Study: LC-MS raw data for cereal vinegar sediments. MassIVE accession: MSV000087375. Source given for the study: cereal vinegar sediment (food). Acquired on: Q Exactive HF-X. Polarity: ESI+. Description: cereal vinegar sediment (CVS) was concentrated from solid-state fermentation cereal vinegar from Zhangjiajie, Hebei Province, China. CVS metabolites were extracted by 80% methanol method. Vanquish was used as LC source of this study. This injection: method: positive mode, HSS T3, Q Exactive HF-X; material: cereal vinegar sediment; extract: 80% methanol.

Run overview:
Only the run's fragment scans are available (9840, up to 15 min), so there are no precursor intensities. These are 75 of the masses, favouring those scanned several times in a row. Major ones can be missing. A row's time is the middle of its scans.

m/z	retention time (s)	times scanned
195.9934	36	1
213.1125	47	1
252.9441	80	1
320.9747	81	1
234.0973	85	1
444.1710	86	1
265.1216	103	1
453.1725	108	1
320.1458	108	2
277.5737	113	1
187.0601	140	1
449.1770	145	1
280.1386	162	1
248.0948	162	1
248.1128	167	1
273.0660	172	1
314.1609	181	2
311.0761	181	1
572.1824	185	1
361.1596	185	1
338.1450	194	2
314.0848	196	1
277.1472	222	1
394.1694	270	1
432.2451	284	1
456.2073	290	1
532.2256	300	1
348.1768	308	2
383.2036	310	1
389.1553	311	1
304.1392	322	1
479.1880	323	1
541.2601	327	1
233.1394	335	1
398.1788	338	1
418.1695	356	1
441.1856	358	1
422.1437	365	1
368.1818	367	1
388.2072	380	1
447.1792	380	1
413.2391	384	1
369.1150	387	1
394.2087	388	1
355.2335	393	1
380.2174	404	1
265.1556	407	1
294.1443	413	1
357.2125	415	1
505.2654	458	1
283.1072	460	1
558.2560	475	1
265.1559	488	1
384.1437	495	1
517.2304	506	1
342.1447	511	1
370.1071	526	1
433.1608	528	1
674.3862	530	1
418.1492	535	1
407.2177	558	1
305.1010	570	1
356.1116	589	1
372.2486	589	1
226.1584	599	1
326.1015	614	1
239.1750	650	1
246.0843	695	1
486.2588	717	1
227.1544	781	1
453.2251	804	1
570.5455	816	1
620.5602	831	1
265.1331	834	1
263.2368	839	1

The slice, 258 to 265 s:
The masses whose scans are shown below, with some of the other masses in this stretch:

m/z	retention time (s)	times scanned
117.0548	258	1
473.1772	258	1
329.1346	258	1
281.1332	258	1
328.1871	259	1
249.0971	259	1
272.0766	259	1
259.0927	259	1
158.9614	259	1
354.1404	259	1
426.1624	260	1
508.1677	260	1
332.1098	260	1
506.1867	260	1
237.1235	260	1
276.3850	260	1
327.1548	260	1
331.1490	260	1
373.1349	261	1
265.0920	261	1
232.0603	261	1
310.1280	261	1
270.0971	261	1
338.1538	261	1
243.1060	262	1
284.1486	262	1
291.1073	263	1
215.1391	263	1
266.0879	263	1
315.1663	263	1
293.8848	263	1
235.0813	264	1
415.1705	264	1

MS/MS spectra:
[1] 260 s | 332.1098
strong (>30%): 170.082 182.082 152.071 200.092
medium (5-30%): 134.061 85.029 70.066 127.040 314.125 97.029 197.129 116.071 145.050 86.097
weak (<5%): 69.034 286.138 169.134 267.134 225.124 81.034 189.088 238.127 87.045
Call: Low-mass fragments fit 170.082 C8H12NO3+, 152.071 C8H10NO2+, 127.040 C6H7O3+, 116.071 C5H10NO2+, 97.029 C5H5O2+, 86.097 C5H12N+, 85.029 C4H5O2+.

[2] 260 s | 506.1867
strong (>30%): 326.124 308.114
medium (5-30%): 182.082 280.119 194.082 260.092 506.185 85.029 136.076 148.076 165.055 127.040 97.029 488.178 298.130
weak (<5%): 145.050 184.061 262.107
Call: Composition C21H32NO13+; not identified further.
Peak assignments: 85.029: C4H5O2+; 97.029: C5H5O2+; 127.040: C6H7O3+; 136.076: C8H10NO+; 145.050: C6H9O4+; 148.076: C9H10NO+; 165.055: C9H9O3+; 182.082: C9H12NO3+; 194.082: C10H12NO3+; 260.092: C14H14NO4+; 280.119: C14H18NO5+; 298.130: C14H20NO6+; 308.114: C15H18NO6+; 326.124: C15H20NO7+; 488.178: C21H30NO12+; 506.185: precursor

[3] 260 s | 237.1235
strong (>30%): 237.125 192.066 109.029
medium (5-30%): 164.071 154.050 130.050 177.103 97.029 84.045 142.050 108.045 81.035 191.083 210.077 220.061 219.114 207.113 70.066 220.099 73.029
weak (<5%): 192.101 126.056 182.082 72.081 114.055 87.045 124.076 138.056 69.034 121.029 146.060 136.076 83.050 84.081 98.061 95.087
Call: Composition C12H17N2O3+; not identified further.
Peak assignments: 69.034: C4H5O+; 70.066: C4H8N+; 72.081: C4H10N+; 73.029: C3H5O2+; 81.035: C5H5O+; 83.050: C5H7O+; 84.045: C4H6NO+; 84.081: C5H10N+; 87.045: C4H7O2+; 95.087: C7H11+; 97.029: C5H5O2+; 98.061: C5H8NO+; 108.045: C6H6NO+; 109.029: C6H5O2+; 114.055: C5H8NO2+; 121.029: C7H5O2+; 124.076: C7H10NO+; 126.056: C6H8NO2+; 130.050: C5H8NO3+; 136.076: C8H10NO+; 138.056: C7H8NO2+; 142.050: C6H8NO3+; 146.060: C9H8NO+; 154.050: C7H8NO3+; 164.071: C9H10NO2+; 177.103: C10H13N2O+; 182.082: C9H12NO3+; 191.083: C10H11N2O2+; 192.066: C10H10NO3+; 207.113: C11H15N2O2+; 219.114: C12H15N2O2+; 237.125: precursor

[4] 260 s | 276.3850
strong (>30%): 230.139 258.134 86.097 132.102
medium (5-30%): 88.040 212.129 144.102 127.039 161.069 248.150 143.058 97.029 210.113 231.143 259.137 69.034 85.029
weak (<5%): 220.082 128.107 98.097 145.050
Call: Not annotated.

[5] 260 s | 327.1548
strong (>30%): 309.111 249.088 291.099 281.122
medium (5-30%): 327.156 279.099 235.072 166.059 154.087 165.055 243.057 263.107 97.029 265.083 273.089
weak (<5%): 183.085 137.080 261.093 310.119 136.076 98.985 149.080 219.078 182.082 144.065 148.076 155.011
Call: Low-mass fragments fit 154.087 C8H12NO2+, 97.029 C5H5O2+.

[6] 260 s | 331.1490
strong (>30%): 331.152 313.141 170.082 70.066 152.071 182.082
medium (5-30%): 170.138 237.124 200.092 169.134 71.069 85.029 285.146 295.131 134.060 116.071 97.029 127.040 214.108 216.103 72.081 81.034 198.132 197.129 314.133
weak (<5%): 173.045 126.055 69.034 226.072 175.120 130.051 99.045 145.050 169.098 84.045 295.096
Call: Best ion formula, uncertain: C14H23N2O7+.
Peak assignments: 69.034: C4H5O+; 70.066: C4H8N+; 72.081: C4H10N+; 81.034: C5H5O+; 84.045: C4H6NO+; 85.029: C4H5O2+; 97.029: C5H5O2+; 99.045: C5H7O2+; 116.071: C5H10NO2+; 126.055: C6H8NO2+; 127.040: C6H7O3+; 130.051: C5H8NO3+; 134.060: C8H8NO+; 145.050: C6H9O4+; 152.071: C8H10NO2+; 169.098: C8H13N2O2+; 169.134: C9H17N2O+; 170.082: C8H12NO3+; 173.045: C7H9O5+; 182.082: C9H12NO3+; 197.129: C10H17N2O2+; 200.092: C9H14NO4+; 214.108: C10H16NO4+; 216.103: C13H14NO2+; 226.072: C10H12NO5+; 237.124: C12H17N2O3+; 285.146: C13H21N2O5+; 295.131: C14H19N2O5+; 313.141: C14H21N2O6+; 331.152: precursor

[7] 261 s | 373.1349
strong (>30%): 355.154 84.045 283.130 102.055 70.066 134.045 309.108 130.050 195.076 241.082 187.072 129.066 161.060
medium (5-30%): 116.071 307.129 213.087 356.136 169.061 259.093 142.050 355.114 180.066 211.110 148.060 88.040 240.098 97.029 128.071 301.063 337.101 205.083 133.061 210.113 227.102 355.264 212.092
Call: Best ion formula, uncertain: C14H21N4O8+.
Peak assignments: 70.066: C4H8N+; 84.045: C4H6NO+; 88.040: C3H6NO2+; 97.029: C5H5O2+; 102.055: C4H8NO2+; 116.071: C5H10NO2+; 128.071: C6H10NO2+; 129.066: C5H9N2O2+; 130.050: C5H8NO3+; 133.061: C4H9N2O3+; 134.045: C4H8NO4+; 142.050: C6H8NO3+; 161.060: C10H9O2+; 169.061: C7H9N2O3+; 180.066: C9H10NO3+; 187.072: C7H11N2O4+; 195.076: C9H11N2O3+; 205.083: C7H13N2O5+; 210.113: C11H16NO3+; 211.110: C10H15N2O3+; 212.092: C10H14NO4+; 241.082: C10H13N2O5+; 259.093: C10H15N2O6+; 283.130: C13H19N2O5+

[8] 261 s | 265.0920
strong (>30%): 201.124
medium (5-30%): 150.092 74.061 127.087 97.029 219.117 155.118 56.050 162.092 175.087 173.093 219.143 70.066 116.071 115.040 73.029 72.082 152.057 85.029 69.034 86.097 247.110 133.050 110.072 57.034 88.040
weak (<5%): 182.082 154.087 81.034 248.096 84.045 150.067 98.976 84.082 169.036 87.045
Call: Low-mass fragments fit 173.093 C7H13N2O3+, 133.050 C5H9O4+, 127.087 C6H11N2O+, 116.071 C5H10NO2+, 115.040 C5H7O3+, 110.072 C5H8N3+, 97.029 C5H5O2+, 88.040 C3H6NO2+, 86.097 C5H12N+, 85.029 C4H5O2+, 74.061 C3H8NO+, 73.029 C3H5O2+, 72.082 C4H10N+.

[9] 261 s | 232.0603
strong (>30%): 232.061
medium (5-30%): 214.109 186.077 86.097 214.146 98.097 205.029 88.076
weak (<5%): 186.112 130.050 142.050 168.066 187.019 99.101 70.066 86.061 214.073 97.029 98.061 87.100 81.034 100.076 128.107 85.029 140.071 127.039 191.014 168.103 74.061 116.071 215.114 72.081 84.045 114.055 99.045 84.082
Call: Low-mass fragments fit 142.050 C6H8NO3+, 140.071 C7H10NO2+, 130.050 C5H8NO3+, 127.039 C6H7O3+, 99.045 C5H7O2+, 98.061 C5H8NO+, 97.029 C5H5O2+, 88.076 C4H10NO+, 86.061 C4H8NO+, 85.029 C4H5O2+, 84.045 C4H6NO+, 81.034 C5H5O+, 74.061 C3H8NO+, 72.081 C4H10N+, 70.066 C4H8N+.

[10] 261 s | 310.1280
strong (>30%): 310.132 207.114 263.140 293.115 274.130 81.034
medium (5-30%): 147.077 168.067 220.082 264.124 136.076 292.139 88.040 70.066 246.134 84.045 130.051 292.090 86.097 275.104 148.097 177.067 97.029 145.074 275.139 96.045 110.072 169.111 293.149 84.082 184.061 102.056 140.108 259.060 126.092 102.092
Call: Mass differences fit CH2O2 to 264.124. Low-mass fragments fit 168.067 C8H10NO3+, 148.097 C6H14NO3+, 147.077 C5H11N2O3+, 140.108 C8H14NO+, 136.076 C8H10NO+, 130.051 C5H8NO3+, 126.092 C7H12NO+, 110.072 C5H8N3+, 102.092 C5H12NO+, 102.056 C4H8NO2+, 97.029 C5H5O2+, 96.045 C5H6NO+, 86.097 C5H12N+, 84.082 C5H10N+, 84.045 C4H6NO+, 81.034 C5H5O+, 70.066 C4H8N+.

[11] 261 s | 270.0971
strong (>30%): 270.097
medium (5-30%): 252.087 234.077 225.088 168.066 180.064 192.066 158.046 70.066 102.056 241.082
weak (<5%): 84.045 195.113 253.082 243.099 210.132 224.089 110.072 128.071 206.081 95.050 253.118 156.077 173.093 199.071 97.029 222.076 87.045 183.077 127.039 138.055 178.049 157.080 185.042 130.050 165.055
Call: Mass differences fit H2O to 252.087, 2 H2O to 234.077, CH2O2 + H2O to 206.081. Low-mass fragments fit 168.066 C8H10NO3+, 158.046 C6H8NO4+, 138.055 C7H8NO2+, 130.050 C5H8NO3+, 128.071 C6H10NO2+, 110.072 C5H8N3+, 102.056 C4H8NO2+, 97.029 C5H5O2+, 95.050 C6H7O+, 87.045 C4H7O2+, 84.045 C4H6NO+, 70.066 C4H8N+.

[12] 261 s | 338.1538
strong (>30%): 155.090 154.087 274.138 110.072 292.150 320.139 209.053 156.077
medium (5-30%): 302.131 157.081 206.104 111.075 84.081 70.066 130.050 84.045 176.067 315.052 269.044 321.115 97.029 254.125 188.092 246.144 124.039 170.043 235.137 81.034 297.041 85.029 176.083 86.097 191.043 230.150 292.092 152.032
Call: Mass differences fit CH2O2 to 292.150, CH2O2 + H2O to 274.138. Low-mass fragments fit 156.077 C6H10N3O2+, 154.087 C8H12NO2+, 130.050 C5H8NO3+, 110.072 C5H8N3+, 97.029 C5H5O2+, 86.097 C5H12N+, 85.029 C4H5O2+, 84.081 C5H10N+, 84.045 C4H6NO+, 81.034 C5H5O+, 70.066 C4H8N+. Tentative formulas, best first: C16H24N3O3S+ 0.44.

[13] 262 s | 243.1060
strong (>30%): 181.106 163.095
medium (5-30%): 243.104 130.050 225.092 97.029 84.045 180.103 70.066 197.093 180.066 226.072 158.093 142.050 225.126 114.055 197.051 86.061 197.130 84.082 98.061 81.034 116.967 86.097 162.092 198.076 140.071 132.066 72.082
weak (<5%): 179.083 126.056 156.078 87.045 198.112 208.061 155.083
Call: Low-mass fragments fit 158.093 C6H12N3O2+, 132.066 C5H10NO3+, 130.050 C5H8NO3+, 114.055 C5H8NO2+, 97.029 C5H5O2+, 86.061 C4H8NO+, 84.045 C4H6NO+, 81.034 C5H5O+.

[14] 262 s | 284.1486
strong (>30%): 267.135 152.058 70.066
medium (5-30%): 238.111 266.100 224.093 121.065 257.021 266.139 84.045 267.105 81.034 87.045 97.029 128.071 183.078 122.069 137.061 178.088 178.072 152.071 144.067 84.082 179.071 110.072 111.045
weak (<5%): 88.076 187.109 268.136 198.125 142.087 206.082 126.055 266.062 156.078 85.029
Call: Mass differences fit H2O to 266.139. Low-mass fragments fit 152.071 C8H10NO2+, 144.067 C6H10NO3+, 137.061 C8H9O2+, 128.071 C6H10NO2+, 121.065 C8H9O+, 110.072 C5H8N3+, 97.029 C5H5O2+, 87.045 C4H7O2+, 84.082 C5H10N+, 84.045 C4H6NO+, 81.034 C5H5O+, 70.066 C4H8N+.

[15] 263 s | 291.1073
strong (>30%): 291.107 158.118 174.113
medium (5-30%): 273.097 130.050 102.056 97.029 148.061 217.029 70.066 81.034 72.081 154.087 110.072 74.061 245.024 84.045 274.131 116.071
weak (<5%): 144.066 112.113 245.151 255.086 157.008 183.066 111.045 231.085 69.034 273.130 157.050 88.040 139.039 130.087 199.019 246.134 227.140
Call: Low-mass fragments fit 157.050 C7H9O4+, 154.087 C8H12NO2+, 144.066 C6H10NO3+, 139.039 C7H7O3+, 130.087 C6H12NO2+, 130.050 C5H8NO3+, 116.071 C5H10NO2+, 112.113 C7H14N+, 111.045 C6H7O2+, 110.072 C5H8N3+, 102.056 C4H8NO2+, 97.029 C5H5O2+, 88.040 C3H6NO2+, 84.045 C4H6NO+, 81.034 C5H5O+, 74.061 C3H8NO+, 72.081 C4H10N+, 70.066 C4H8N+, 69.034 C4H5O+.

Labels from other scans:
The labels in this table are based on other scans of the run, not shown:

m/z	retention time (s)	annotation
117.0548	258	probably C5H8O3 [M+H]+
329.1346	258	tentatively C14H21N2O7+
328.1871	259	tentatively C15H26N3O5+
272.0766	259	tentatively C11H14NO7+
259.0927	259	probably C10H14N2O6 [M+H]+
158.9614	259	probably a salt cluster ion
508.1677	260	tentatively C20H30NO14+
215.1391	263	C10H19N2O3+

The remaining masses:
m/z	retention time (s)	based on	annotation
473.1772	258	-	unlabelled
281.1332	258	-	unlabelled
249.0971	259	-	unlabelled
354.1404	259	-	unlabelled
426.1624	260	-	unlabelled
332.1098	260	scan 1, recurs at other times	unlabelled (perhaps background, or a peak's tail)
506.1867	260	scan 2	C21H32NO13+
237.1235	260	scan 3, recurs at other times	C12H17N2O3+ (perhaps background, or a peak's tail)
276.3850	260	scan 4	unlabelled
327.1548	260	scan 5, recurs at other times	unlabelled (perhaps background, or a peak's tail)
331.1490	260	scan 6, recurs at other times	tentatively C14H23N2O7+ (perhaps background, or a peak's tail)
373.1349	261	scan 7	tentatively C14H21N4O8+
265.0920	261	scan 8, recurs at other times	unlabelled (perhaps background, or a peak's tail)
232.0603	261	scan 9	unlabelled
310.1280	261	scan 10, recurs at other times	unlabelled (perhaps background, or a peak's tail)
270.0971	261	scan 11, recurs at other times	unlabelled (perhaps background, or a peak's tail)
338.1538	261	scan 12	unlabelled
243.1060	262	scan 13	unlabelled
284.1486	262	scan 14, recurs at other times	unlabelled (perhaps background, or a peak's tail)
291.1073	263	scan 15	unlabelled
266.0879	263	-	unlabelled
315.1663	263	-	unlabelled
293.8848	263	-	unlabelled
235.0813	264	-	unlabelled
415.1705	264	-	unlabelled